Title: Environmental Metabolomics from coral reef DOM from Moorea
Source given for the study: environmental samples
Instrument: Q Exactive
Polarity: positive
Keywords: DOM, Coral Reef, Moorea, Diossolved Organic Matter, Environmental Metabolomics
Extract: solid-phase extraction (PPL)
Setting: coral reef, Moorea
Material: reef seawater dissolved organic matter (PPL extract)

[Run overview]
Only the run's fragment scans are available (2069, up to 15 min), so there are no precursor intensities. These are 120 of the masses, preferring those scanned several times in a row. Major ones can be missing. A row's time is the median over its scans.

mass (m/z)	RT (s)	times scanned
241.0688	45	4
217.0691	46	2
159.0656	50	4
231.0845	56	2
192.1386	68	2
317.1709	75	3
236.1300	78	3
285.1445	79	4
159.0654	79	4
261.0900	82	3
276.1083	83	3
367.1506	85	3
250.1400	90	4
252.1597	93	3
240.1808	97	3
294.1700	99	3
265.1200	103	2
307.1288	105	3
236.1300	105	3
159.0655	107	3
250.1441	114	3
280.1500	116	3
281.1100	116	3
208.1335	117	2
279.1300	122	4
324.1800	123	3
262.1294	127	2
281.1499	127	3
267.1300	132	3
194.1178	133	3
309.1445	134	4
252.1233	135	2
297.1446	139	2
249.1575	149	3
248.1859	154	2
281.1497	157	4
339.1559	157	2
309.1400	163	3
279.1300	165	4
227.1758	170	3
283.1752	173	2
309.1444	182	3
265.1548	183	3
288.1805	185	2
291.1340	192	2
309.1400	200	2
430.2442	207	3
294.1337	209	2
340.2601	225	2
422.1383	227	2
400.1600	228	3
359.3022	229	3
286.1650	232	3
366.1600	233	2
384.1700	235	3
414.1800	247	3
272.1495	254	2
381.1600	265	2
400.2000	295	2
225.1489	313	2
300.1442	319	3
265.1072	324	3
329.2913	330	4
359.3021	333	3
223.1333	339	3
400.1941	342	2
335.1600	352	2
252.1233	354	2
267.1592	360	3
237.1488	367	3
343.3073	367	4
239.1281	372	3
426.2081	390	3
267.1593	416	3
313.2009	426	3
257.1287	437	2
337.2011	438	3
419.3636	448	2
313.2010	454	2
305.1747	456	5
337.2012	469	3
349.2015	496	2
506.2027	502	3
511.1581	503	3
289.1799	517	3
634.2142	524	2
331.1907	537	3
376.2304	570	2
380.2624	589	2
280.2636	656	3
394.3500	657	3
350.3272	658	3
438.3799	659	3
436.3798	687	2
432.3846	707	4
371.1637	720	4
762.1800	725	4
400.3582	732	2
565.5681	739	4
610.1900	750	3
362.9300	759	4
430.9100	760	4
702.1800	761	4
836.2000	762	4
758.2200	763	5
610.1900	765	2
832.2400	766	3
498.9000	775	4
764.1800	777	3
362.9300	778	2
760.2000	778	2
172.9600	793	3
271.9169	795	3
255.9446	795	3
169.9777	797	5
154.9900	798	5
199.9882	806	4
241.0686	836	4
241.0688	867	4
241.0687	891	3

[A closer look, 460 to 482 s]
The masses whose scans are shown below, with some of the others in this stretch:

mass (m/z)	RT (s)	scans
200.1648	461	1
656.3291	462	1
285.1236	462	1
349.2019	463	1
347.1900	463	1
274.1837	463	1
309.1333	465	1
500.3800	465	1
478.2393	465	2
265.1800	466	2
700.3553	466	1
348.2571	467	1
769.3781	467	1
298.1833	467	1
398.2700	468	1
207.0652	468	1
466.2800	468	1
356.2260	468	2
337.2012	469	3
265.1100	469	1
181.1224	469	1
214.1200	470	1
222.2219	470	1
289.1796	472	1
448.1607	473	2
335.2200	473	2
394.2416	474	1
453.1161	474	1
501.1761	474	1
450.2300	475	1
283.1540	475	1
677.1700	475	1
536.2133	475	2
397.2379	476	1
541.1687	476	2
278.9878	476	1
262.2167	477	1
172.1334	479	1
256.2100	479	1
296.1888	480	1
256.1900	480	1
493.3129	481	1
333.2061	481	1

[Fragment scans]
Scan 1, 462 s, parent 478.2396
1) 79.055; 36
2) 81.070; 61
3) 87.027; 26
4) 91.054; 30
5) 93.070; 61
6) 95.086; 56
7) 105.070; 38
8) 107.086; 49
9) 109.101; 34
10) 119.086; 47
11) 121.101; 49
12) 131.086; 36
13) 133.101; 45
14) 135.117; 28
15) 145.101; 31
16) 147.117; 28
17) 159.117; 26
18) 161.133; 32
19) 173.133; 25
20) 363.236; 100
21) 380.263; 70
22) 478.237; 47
Mass differences fit H3PO4 to 380.263. By mass alone: 173.133 C13H17+, 161.133 C12H17+, 159.117 C12H15+, 147.117 C11H15+, 145.101 C11H13+, 135.117 C10H15+, 133.101 C10H13+, 131.086 C10H11+, 121.101 C9H13+, 119.086 C9H11+, 109.101 C8H13+, 107.086 C8H11+, 105.070 C8H9+, 95.086 C7H11+, 93.070 C7H9+, 91.054 C7H7+, 81.070 C6H9+, 79.055 C6H7+.

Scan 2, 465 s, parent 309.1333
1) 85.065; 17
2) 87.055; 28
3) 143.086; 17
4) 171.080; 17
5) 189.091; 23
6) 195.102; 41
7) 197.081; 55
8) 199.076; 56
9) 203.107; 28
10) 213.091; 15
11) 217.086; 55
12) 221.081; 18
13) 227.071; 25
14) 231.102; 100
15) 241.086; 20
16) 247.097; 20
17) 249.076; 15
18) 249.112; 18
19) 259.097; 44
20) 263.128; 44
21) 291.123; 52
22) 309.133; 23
Likely formula C16H20O6 ([M+H]+, ion C16H21O6+). Likely class: Prenol lipids.
Peaks: 85.065 C5H9O+ | 143.086 C11H11+ | 171.080 C12H11O+ | 189.091 C12H13O2+ | 195.102 C11H15O3+ | 197.081 C10H13O4+ | 199.076 C13H11O2+ | 203.107 C13H15O2+ | 213.091 C14H13O2+ | 217.086 C13H13O3+ loss of C3H8O3 | 221.081 C12H13O4+ loss of C4H8O2 | 227.071 C14H11O3+ | 231.102 C14H15O3+ loss of C2H6O3 | 241.086 C15H13O3+ | 247.097 C14H15O4+ loss of C2H6O2 | 249.076 C13H13O5+ loss of C3H8O | 249.112 C14H17O4+ loss of C2H4O2 | 259.097 C15H15O4+ | 263.128 C15H19O4+ loss of CH2O2 | 291.123 C16H19O5+ loss of H2O | 309.133 precursor

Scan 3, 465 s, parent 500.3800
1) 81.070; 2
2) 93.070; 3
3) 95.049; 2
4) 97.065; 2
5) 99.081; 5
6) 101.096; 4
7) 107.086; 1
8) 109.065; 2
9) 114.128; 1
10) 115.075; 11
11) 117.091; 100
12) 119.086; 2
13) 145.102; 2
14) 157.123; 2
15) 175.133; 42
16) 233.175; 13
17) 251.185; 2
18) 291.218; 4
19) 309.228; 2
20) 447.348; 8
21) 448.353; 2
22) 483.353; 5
[M+NH4]+ of C24H50O9, probably PPG (8), CC(O)COC(C)COC(C)COC(C)COC(C)COC(C)COC(C)COC(C)CO. Likely class: Organooxygen compounds.
Ranked candidates for C24H50O9 [M+NH4]+: PPG (8), CC(O)COC(C)COC(C)COC(C)COC(C)COC(C)COC(C)COC(C)CO 0.77 | OCCCOCCCOCCCOCCCOCCCOCCCOCCCOCCCO 0.05 | CC(O)COC(C)COC(C)COC(C)COCC(C)OCC(C)OCC(C)OCC(C)O 0.04 | something else 0.14
Peaks: 99.081 C6H11O+ | 115.075 C6H11O2+ | 117.091 C6H13O2+ | 175.133 C9H19O3+ | 233.175 C12H25O4+ | 483.353 C24H51O9+ loss of NH3

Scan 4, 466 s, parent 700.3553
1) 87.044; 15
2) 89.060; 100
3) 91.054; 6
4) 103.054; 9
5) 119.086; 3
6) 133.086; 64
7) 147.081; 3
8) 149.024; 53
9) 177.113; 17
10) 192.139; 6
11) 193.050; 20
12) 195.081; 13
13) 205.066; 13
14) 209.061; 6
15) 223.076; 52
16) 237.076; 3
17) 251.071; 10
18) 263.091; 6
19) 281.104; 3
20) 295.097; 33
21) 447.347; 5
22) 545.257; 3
Ranked ion formulas (unconfirmed): C34H54NO14+ 0.64. If right, neutral C34H50O14, [M+NH4]+. If C34H54NO14+: fragment formulas: 447.347 C28H47O4+, 295.097 C18H15O4+, 263.091 C14H15O5+, 251.071 C16H11O3+, 223.076 C15H11O2+, 209.061 C14H9O2+, 205.066 C15H9O+, 195.081 C14H11O+, 193.050 C10H9O4+, 192.139 C12H18NO+, 177.113 C8H17O4+, 149.024 C8H5O3+, 133.086 C6H13O3+, 103.054 C8H7+, 91.054 C7H7+, 89.060 C4H9O2+, 87.044 C4H7O2+.

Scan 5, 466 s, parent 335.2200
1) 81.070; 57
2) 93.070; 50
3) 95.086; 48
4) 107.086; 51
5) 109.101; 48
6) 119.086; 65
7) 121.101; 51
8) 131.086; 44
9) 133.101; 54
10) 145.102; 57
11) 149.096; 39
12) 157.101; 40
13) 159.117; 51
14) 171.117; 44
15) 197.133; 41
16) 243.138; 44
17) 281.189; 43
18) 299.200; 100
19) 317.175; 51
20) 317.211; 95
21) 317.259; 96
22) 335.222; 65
Ion formula probably C18H32NaO4+. This ion alone may not settle the call.
Peaks: 81.070 C6H9+ | 93.070 C7H9+ | 95.086 C7H11+ | 107.086 C8H11+ | 109.101 C8H13+ | 119.086 C9H11+ | 121.101 C9H13+ | 131.086 C10H11+ | 133.101 C10H13+ | 145.102 C11H13+ | 149.096 C10H13O+ | 157.101 C12H13+ | 159.117 C12H15+ | 171.117 C13H15+ | 197.133 C15H17+ | 335.222 precursor

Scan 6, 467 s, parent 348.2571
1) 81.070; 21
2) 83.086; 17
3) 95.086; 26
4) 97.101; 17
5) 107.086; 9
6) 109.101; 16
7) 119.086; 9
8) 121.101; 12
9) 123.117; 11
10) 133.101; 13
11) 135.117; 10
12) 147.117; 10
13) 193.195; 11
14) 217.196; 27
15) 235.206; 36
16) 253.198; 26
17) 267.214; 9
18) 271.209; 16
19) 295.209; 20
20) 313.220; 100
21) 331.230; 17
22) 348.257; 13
Likely formula C18H34O3S ([M+NH4]+, ion C18H38NO3S+).
Peaks: 81.070 C6H9+ | 83.086 C6H11+ | 95.086 C7H11+ | 97.101 C7H13+ | 107.086 C8H11+ | 109.101 C8H13+ | 119.086 C9H11+ | 121.101 C9H13+ | 123.117 C9H15+ | 133.101 C10H13+ | 135.117 C10H15+ | 147.117 C11H15+ | 193.195 C14H25+ | 217.196 C16H25+ | 235.206 C16H27O+ | 253.198 C16H29S+ | 267.214 C17H31S+ | 271.209 C16H31OS+ loss of C2H7NO2 | 295.209 C18H31OS+ loss of 2 H2O + NH3 | 313.220 C18H33O2S+ loss of H2O + NH3 | 331.230 C18H35O3S+ loss of NH3 | 348.257 precursor

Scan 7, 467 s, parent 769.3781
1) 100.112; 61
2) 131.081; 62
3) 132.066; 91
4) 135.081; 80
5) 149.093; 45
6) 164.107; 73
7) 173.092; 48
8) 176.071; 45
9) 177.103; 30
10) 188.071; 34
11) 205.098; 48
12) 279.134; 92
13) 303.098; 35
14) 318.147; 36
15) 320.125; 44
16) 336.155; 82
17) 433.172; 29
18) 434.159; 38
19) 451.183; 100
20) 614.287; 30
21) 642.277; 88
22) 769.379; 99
By mass alone: 173.092 C7H13N2O3+, 164.107 C10H14NO+, 149.093 C5H13N2O3+, 135.081 C9H11O+, 132.066 C5H10NO3+, 131.081 C5H11N2O2+, 100.112 C6H14N+.

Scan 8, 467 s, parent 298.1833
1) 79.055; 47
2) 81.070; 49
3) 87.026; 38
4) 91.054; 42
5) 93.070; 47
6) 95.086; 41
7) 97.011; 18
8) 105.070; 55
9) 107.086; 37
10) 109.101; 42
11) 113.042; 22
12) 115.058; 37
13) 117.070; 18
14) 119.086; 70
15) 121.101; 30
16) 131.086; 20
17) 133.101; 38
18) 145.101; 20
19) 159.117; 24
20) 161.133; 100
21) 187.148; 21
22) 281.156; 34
Mass differences fit NH3 to 281.156. Ranked ion formulas (unconfirmed): C16H28NO2S+ 0.73. If C16H28NO2S+: fragment formulas: 187.148 C14H19+, 161.133 C12H17+, 159.117 C12H15+, 145.101 C11H13+, 133.101 C10H13+, 131.086 C10H11+, 121.101 C9H13+, 119.086 C9H11+, 117.070 C9H9+, 115.058 C6H11S+, 113.042 C6H9S+, 109.101 C8H13+, 107.086 C8H11+, 105.070 C8H9+, 97.011 C5H5S+, 95.086 C7H11+, 93.070 C7H9+, 91.054 C7H7+, 87.026 C4H7S+, 81.070 C6H9+, 79.055 C6H7+.

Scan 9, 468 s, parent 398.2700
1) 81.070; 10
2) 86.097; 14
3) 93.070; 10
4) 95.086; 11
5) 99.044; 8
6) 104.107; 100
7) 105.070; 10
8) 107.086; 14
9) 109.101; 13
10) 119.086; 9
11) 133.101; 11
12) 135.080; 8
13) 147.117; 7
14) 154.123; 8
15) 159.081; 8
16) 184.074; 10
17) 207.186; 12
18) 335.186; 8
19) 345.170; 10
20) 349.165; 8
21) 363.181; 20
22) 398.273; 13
By mass alone: 154.123 C9H16NO+, 147.117 C11H15+, 135.080 C9H11O+, 133.101 C10H13+, 119.086 C9H11+, 109.101 C8H13+, 107.086 C8H11+, 105.070 C8H9+, 104.107 C5H14NO+, 99.044 C5H7O2+, 95.086 C7H11+, 93.070 C7H9+, 86.097 C5H12N+, 81.070 C6H9+. Ranked ion formulas (unconfirmed): C25H36NO3+ 0.38.

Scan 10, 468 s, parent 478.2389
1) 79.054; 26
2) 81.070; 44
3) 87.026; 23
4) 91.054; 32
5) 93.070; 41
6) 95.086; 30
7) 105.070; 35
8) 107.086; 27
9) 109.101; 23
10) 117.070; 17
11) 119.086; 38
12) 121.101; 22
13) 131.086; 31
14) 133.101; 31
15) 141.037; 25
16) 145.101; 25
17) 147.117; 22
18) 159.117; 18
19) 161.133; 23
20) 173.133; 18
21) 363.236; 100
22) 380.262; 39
Mass differences fit H3PO4 to 380.262. By mass alone: 173.133 C13H17+, 161.133 C12H17+, 159.117 C12H15+, 147.117 C11H15+, 145.101 C11H13+, 133.101 C10H13+, 131.086 C10H11+, 121.101 C9H13+, 119.086 C9H11+, 117.070 C9H9+, 109.101 C8H13+, 107.086 C8H11+, 105.070 C8H9+, 95.086 C7H11+, 93.070 C7H9+, 91.054 C7H7+, 81.070 C6H9+, 79.054 C6H7+. Ranked ion formulas (unconfirmed): C22H41NO6PS+ 0.08.

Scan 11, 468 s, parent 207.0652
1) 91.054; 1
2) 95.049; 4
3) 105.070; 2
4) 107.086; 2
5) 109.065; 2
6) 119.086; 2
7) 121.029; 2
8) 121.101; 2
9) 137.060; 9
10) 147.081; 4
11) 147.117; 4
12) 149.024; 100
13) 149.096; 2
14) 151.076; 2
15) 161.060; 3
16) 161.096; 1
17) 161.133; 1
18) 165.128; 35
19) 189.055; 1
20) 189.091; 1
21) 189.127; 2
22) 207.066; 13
Composition C11H11O4+; not identified further. Likely class: Benzene and substituted derivatives.
Peaks: 95.049 C6H7O+ | 137.060 C8H9O2+ loss of C3H2O2 | 149.024 C8H5O3+ loss of C3H6O | 207.066 precursor

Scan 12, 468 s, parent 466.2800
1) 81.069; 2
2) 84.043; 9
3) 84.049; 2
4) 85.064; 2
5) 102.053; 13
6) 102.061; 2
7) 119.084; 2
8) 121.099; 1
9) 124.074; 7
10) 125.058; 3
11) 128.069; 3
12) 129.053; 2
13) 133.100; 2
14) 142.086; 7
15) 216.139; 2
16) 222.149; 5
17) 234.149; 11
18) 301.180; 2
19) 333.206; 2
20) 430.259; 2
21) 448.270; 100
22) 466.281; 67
Likely formula C25H39NO7 ([M+H]+, ion C25H40NO7+).
Peaks: 142.086 C7H12NO2+ | 222.149 C13H20NO2+ | 234.149 C14H20NO2+ | 448.270 C25H38NO6+ loss of H2O | 466.281 precursor

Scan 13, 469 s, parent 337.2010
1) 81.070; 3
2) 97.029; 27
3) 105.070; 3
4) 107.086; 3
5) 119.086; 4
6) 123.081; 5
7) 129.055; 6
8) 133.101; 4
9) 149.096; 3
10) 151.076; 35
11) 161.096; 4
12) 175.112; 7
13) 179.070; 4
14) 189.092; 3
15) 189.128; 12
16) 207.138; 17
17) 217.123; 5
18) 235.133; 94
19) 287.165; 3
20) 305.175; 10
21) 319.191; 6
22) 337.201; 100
Likely formula C19H28O5 ([M+H]+, ion C19H29O5+).
Peaks: 97.029 C5H5O2+ | 119.086 C9H11+ | 123.081 C8H11O+ | 129.055 C6H9O3+ | 133.101 C10H13+ | 151.076 C9H11O2+ | 161.096 C11H13O+ | 175.112 C12H15O+ | 179.070 C10H11O3+ | 189.128 C13H17O+ | 207.138 C13H19O2+ | 217.123 C14H17O2+ | 235.133 C14H19O3+ | 305.175 C18H25O4+ loss of CH4O | 319.191 C19H27O4+ loss of H2O | 337.201 precursor

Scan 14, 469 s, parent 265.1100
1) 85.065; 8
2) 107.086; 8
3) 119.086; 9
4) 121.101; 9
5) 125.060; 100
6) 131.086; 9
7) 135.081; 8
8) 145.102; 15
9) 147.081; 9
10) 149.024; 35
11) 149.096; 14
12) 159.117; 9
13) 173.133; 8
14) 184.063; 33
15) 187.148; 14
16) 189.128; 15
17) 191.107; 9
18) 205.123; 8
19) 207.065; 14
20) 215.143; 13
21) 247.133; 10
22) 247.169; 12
By mass alone: 173.133 C13H17+, 159.117 C12H15+, 149.096 C10H13O+, 145.102 C11H13+, 135.081 C9H11O+, 131.086 C10H11+, 121.101 C9H13+, 119.086 C9H11+, 107.086 C8H11+, 85.065 C5H9O+.

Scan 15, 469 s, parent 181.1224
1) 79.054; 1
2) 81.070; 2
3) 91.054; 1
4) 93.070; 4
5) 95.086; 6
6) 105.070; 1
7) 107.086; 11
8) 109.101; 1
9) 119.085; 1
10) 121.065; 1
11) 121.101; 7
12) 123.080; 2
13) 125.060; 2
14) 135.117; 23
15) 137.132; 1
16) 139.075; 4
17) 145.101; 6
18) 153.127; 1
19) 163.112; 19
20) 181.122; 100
Dihydroactinidiolide, C11H16O2, [M+H]+, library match (level 2). SMILES CC1(C)CCCC2(C)OC(=O)C=C12. (Organoheterocyclic compounds > Benzofurans).
Peaks: 79.054 C6H7+ | 81.070 C6H9+ | 91.054 C7H7+ loss of C4H10O2 | 93.070 C7H9+ loss of C4H8O2 | 95.086 C7H11+ loss of C4H6O2 | 105.070 C8H9+ loss of C3H8O2 | 107.086 C8H11+ loss of C3H6O2 | 109.101 C8H13+ loss of C3H4O2 | 119.085 C9H11+ loss of C2H6O2 | 121.065 C8H9O+ loss of C3H8O | 121.101 C9H13+ loss of C2H4O2 | 123.080 C8H11O+ loss of C3H6O | 125.060 C7H9O2+ loss of C4H8 | 135.117 C10H15+ loss of CH2O2 | 137.132 C10H17+ loss of CO2 | 139.075 C8H11O2+ loss of C3H6 | 145.101 C11H13+ loss of 2 H2O | 153.127 C10H17O+ loss of CO | 163.112 C11H15O+ loss of H2O | 181.122 precursor

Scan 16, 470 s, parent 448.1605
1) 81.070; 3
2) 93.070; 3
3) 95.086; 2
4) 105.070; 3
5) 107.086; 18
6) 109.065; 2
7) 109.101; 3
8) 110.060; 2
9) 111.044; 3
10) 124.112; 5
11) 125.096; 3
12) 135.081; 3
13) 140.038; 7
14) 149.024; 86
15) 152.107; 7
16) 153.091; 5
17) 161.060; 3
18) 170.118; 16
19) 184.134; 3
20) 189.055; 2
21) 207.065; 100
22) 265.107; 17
Likely formula C22H22O9 ([M+NH4]+, ion C22H26NO9+).
Peaks: 107.086 C8H11+ | 149.024 C8H5O3+ | 152.107 C9H14NO+ | 153.091 C9H13O2+ | 170.118 C9H16NO2+ | 207.065 C11H11O4+ | 265.107 C14H17O5+

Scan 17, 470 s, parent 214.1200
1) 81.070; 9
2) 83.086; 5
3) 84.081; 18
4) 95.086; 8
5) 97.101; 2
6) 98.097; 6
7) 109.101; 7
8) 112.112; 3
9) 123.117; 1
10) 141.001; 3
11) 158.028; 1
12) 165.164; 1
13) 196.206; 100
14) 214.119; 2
By mass alone: 109.101 C8H13+, 98.097 C6H12N+, 95.086 C7H11+, 84.081 C5H10N+, 83.086 C6H11+, 81.070 C6H9+.

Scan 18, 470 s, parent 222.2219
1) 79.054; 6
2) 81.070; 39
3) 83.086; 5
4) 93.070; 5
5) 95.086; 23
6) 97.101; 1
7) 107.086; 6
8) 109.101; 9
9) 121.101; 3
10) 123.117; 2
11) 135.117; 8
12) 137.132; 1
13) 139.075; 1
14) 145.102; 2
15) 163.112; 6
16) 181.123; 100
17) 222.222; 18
Composition C15H28N+; not identified further. Some main peaks are unassigned, so the spectrum may be mixed.

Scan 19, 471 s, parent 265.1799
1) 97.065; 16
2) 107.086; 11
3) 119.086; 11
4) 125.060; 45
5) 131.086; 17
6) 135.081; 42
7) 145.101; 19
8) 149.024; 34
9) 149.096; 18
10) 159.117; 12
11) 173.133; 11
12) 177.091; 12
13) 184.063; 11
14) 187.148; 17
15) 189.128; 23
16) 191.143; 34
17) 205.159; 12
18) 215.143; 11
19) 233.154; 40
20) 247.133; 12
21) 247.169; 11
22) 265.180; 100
Likely formula C16H24O3 ([M+H]+, ion C16H25O3+).
Peaks: 97.065 C6H9O+ | 107.086 C8H11+ | 119.086 C9H11+ | 125.060 C7H9O2+ | 131.086 C10H11+ | 135.081 C9H11O+ | 145.101 C11H13+ | 149.096 C10H13O+ | 159.117 C12H15+ | 173.133 C13H17+ loss of C3H8O3 | 177.091 C11H13O2+ loss of C5H12O | 187.148 C14H19+ loss of C2H6O3 | 189.128 C13H17O+ loss of C3H8O2 | 191.143 C13H19O+ loss of C3H6O2 | 205.159 C14H21O+ loss of C2H4O2 | 215.143 C15H19O+ | 233.154 C15H21O2+ loss of CH4O | 247.169 C16H23O2+ loss of H2O | 265.180 precursor

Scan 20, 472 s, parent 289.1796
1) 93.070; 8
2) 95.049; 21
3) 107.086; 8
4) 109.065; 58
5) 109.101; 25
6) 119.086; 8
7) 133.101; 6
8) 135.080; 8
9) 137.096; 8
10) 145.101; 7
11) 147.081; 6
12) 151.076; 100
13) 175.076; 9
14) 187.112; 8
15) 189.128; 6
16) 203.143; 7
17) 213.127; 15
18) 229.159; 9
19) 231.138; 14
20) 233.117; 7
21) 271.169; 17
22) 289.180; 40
Composition C18H25O3+; not identified further.
Peaks: 93.070 C7H9+ | 95.049 C6H7O+ | 107.086 C8H11+ | 109.065 C7H9O+ | 109.101 C8H13+ | 119.086 C9H11+ | 133.101 C10H13+ | 135.080 C9H11O+ | 137.096 C9H13O+ | 145.101 C11H13+ | 147.081 C10H11O+ | 151.076 C9H11O2+ | 175.076 C11H11O2+ | 187.112 C13H15O+ | 189.128 C13H17O+ | 203.143 C14H19O+ loss of C4H6O2 | 213.127 C15H17O+ loss of C3H8O2 | 229.159 C16H21O+ loss of C2H4O2 | 231.138 C15H19O2+ loss of C3H6O | 233.117 C14H17O3+ loss of C4H8 | 271.169 C18H23O2+ loss of H2O | 289.180 precursor

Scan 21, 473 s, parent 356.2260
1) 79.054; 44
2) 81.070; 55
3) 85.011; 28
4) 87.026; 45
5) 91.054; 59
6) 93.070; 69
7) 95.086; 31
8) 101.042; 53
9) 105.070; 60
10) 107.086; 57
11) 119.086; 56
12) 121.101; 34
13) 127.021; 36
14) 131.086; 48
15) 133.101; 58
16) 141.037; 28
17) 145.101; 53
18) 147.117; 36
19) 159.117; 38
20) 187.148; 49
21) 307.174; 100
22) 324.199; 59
Ion formula probably C19H34NO3S+.
Peaks: 79.054 C6H7+ | 81.070 C6H9+ | 85.011 C4H5S+ | 87.026 C4H7S+ | 91.054 C7H7+ | 93.070 C7H9+ | 95.086 C7H11+ | 101.042 C5H9S+ | 105.070 C8H9+ | 107.086 C8H11+ | 119.086 C9H11+ | 121.101 C9H13+ | 127.021 C6H7OS+ | 131.086 C10H11+ | 133.101 C10H13+ | 141.037 C7H9OS+ | 145.101 C11H13+ | 147.117 C11H15+ | 159.117 C12H15+ | 187.148 C14H19+ | 307.174 C18H27O2S+ | 324.199 C18H30NO2S+ loss of CH4O

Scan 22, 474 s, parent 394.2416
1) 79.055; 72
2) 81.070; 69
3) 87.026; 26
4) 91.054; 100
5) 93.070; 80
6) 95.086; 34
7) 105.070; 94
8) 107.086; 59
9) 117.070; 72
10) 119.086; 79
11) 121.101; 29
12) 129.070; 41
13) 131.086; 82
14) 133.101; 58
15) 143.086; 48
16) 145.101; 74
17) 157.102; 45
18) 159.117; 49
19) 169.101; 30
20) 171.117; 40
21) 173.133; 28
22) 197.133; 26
Composition C22H36NO3S+; not identified further.
Peaks: 79.055 C6H7+ | 81.070 C6H9+ | 87.026 C4H7S+ | 91.054 C7H7+ | 93.070 C7H9+ | 95.086 C7H11+ | 105.070 C8H9+ | 107.086 C8H11+ | 117.070 C9H9+ | 119.086 C9H11+ | 121.101 C9H13+ | 129.070 C10H9+ | 131.086 C10H11+ | 133.101 C10H13+ | 143.086 C11H11+ | 145.101 C11H13+ | 157.102 C12H13+ | 159.117 C12H15+ | 169.101 C13H13+ | 171.117 C13H15+ | 173.133 C13H17+ | 197.133 C15H17+

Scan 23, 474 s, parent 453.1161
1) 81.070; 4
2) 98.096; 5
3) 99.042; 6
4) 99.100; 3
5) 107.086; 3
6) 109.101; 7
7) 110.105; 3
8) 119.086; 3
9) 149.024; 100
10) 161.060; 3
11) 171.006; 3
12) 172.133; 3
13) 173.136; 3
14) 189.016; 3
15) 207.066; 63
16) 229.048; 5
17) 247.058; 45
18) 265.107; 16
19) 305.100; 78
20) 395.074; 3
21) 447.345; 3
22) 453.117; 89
Elutes with scan 16, and the two masses fit one molecule, C22H22O9, as [M+NH4]+ there and [M+Na]+ here. That would make the ion C22H22NaO9+.
Peaks: 99.042 C3H8NaO2+ | 109.101 C8H13+ | 149.024 C8H5O3+ | 207.066 C11H11O4+ | 229.048 C11H10NaO4+ | 247.058 C11H12NaO5+ | 265.107 C14H17O5+ | 305.100 C14H18NaO6+ | 453.117 precursor

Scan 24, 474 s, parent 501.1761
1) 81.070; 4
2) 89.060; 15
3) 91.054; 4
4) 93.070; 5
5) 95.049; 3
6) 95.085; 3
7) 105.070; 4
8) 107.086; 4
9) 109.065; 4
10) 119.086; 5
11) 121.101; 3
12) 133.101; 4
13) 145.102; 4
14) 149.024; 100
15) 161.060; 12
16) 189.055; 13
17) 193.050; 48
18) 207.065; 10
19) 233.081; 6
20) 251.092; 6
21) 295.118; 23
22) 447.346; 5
Likely formula C26H28O10 ([M+H]+, ion C26H29O10+).
Peaks: 81.070 C6H9+ | 89.060 C4H9O2+ | 93.070 C7H9+ | 107.086 C8H11+ | 109.065 C7H9O+ | 119.086 C9H11+ | 133.101 C10H13+ | 145.102 C11H13+ | 149.024 C8H5O3+ | 161.060 C10H9O2+ | 189.055 C11H9O3+ | 193.050 C10H9O4+ | 207.065 C11H11O4+ | 233.081 C13H13O4+ | 251.092 C13H15O5+ | 295.118 C15H19O6+

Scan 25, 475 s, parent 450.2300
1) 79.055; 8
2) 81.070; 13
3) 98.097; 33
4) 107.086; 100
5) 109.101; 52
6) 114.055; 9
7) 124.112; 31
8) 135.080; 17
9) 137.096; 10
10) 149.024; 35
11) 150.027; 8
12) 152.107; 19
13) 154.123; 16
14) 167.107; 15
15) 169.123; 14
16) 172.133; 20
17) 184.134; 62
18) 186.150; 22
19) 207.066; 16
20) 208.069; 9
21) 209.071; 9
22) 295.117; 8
By mass alone: 172.133 C9H18NO2+, 169.123 C10H17O2+, 167.107 C10H15O2+, 154.123 C9H16NO+, 152.107 C9H14NO+, 137.096 C9H13O+, 135.080 C9H11O+, 124.112 C8H14N+, 114.055 C5H8NO2+, 109.101 C8H13+, 107.086 C8H11+, 98.097 C6H12N+, 81.070 C6H9+, 79.055 C6H7+.

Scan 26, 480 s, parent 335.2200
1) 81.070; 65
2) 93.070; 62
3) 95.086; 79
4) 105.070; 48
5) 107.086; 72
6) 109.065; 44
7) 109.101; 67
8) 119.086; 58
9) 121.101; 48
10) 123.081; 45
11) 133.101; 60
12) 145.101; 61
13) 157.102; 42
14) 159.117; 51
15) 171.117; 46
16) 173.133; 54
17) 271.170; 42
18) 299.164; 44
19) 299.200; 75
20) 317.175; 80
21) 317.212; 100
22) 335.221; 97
Ion formula probably C18H32NaO4+. The call may need more than this one scan.
Peaks: 81.070 C6H9+ | 93.070 C7H9+ | 95.086 C7H11+ | 105.070 C8H9+ | 107.086 C8H11+ | 109.065 C7H9O+ | 109.101 C8H13+ | 119.086 C9H11+ | 121.101 C9H13+ | 123.081 C8H11O+ | 133.101 C10H13+ | 145.101 C11H13+ | 157.102 C12H13+ | 159.117 C12H15+ | 171.117 C13H15+ | 173.133 C13H17+ | 335.221 precursor

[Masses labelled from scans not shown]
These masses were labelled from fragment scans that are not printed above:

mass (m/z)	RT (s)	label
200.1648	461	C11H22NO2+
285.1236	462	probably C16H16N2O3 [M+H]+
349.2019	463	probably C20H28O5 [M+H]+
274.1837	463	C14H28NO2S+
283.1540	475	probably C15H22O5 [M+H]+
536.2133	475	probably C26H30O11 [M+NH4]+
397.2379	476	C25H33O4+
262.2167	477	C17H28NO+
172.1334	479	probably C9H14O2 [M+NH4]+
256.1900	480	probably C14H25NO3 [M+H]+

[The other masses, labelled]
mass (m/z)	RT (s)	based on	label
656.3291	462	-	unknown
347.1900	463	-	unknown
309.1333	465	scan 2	probably C16H20O6 [M+H]+
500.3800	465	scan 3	likely PPG (8), C24H50O9 [M+NH4]+, usually a lab contaminant
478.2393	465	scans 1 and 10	unknown
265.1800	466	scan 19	probably C16H24O3 [M+H]+
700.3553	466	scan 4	unknown
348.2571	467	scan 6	probably C18H34O3S [M+NH4]+
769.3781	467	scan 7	unknown
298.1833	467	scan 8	unknown
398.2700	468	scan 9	unknown
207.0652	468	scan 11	C11H11O4+
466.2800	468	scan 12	probably C25H39NO7 [M+H]+
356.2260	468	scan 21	tentatively C19H34NO3S+
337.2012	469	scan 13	probably C19H28O5 [M+H]+
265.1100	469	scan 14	unknown
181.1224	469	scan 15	putatively Dihydroactinidiolide, C11H16O2 [M+H]+
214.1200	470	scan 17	unknown
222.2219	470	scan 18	probably C15H28N+ (the spectrum may be mixed)
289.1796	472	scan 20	C18H25O3+
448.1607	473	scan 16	probably C22H22O9 [M+NH4]+
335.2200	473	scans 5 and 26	tentatively C18H32NaO4+
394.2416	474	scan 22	C22H36NO3S+
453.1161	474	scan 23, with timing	probably [M+Na]+ of the molecule that gives 448.1607 (C22H22O9)
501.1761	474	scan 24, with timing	probably [M+H-H2O]+ of the molecule that gives 536.2133 (C26H30O11)
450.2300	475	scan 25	unknown
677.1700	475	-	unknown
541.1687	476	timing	probably [M+Na]+ of the molecule that gives 536.2133 (C26H30O11)
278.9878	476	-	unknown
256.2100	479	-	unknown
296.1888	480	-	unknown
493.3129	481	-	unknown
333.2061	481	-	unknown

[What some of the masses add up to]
- At 473 s, 2 masses probably come from one molecule, C22H22O9: 448.1607 [M+NH4]+ and 453.1161 [M+Na]+.
- At 475 s, 3 masses probably come from one molecule, C26H30O11: 536.2133 [M+NH4]+, 541.1687 [M+Na]+ and 501.1761 [M+H-H2O]+.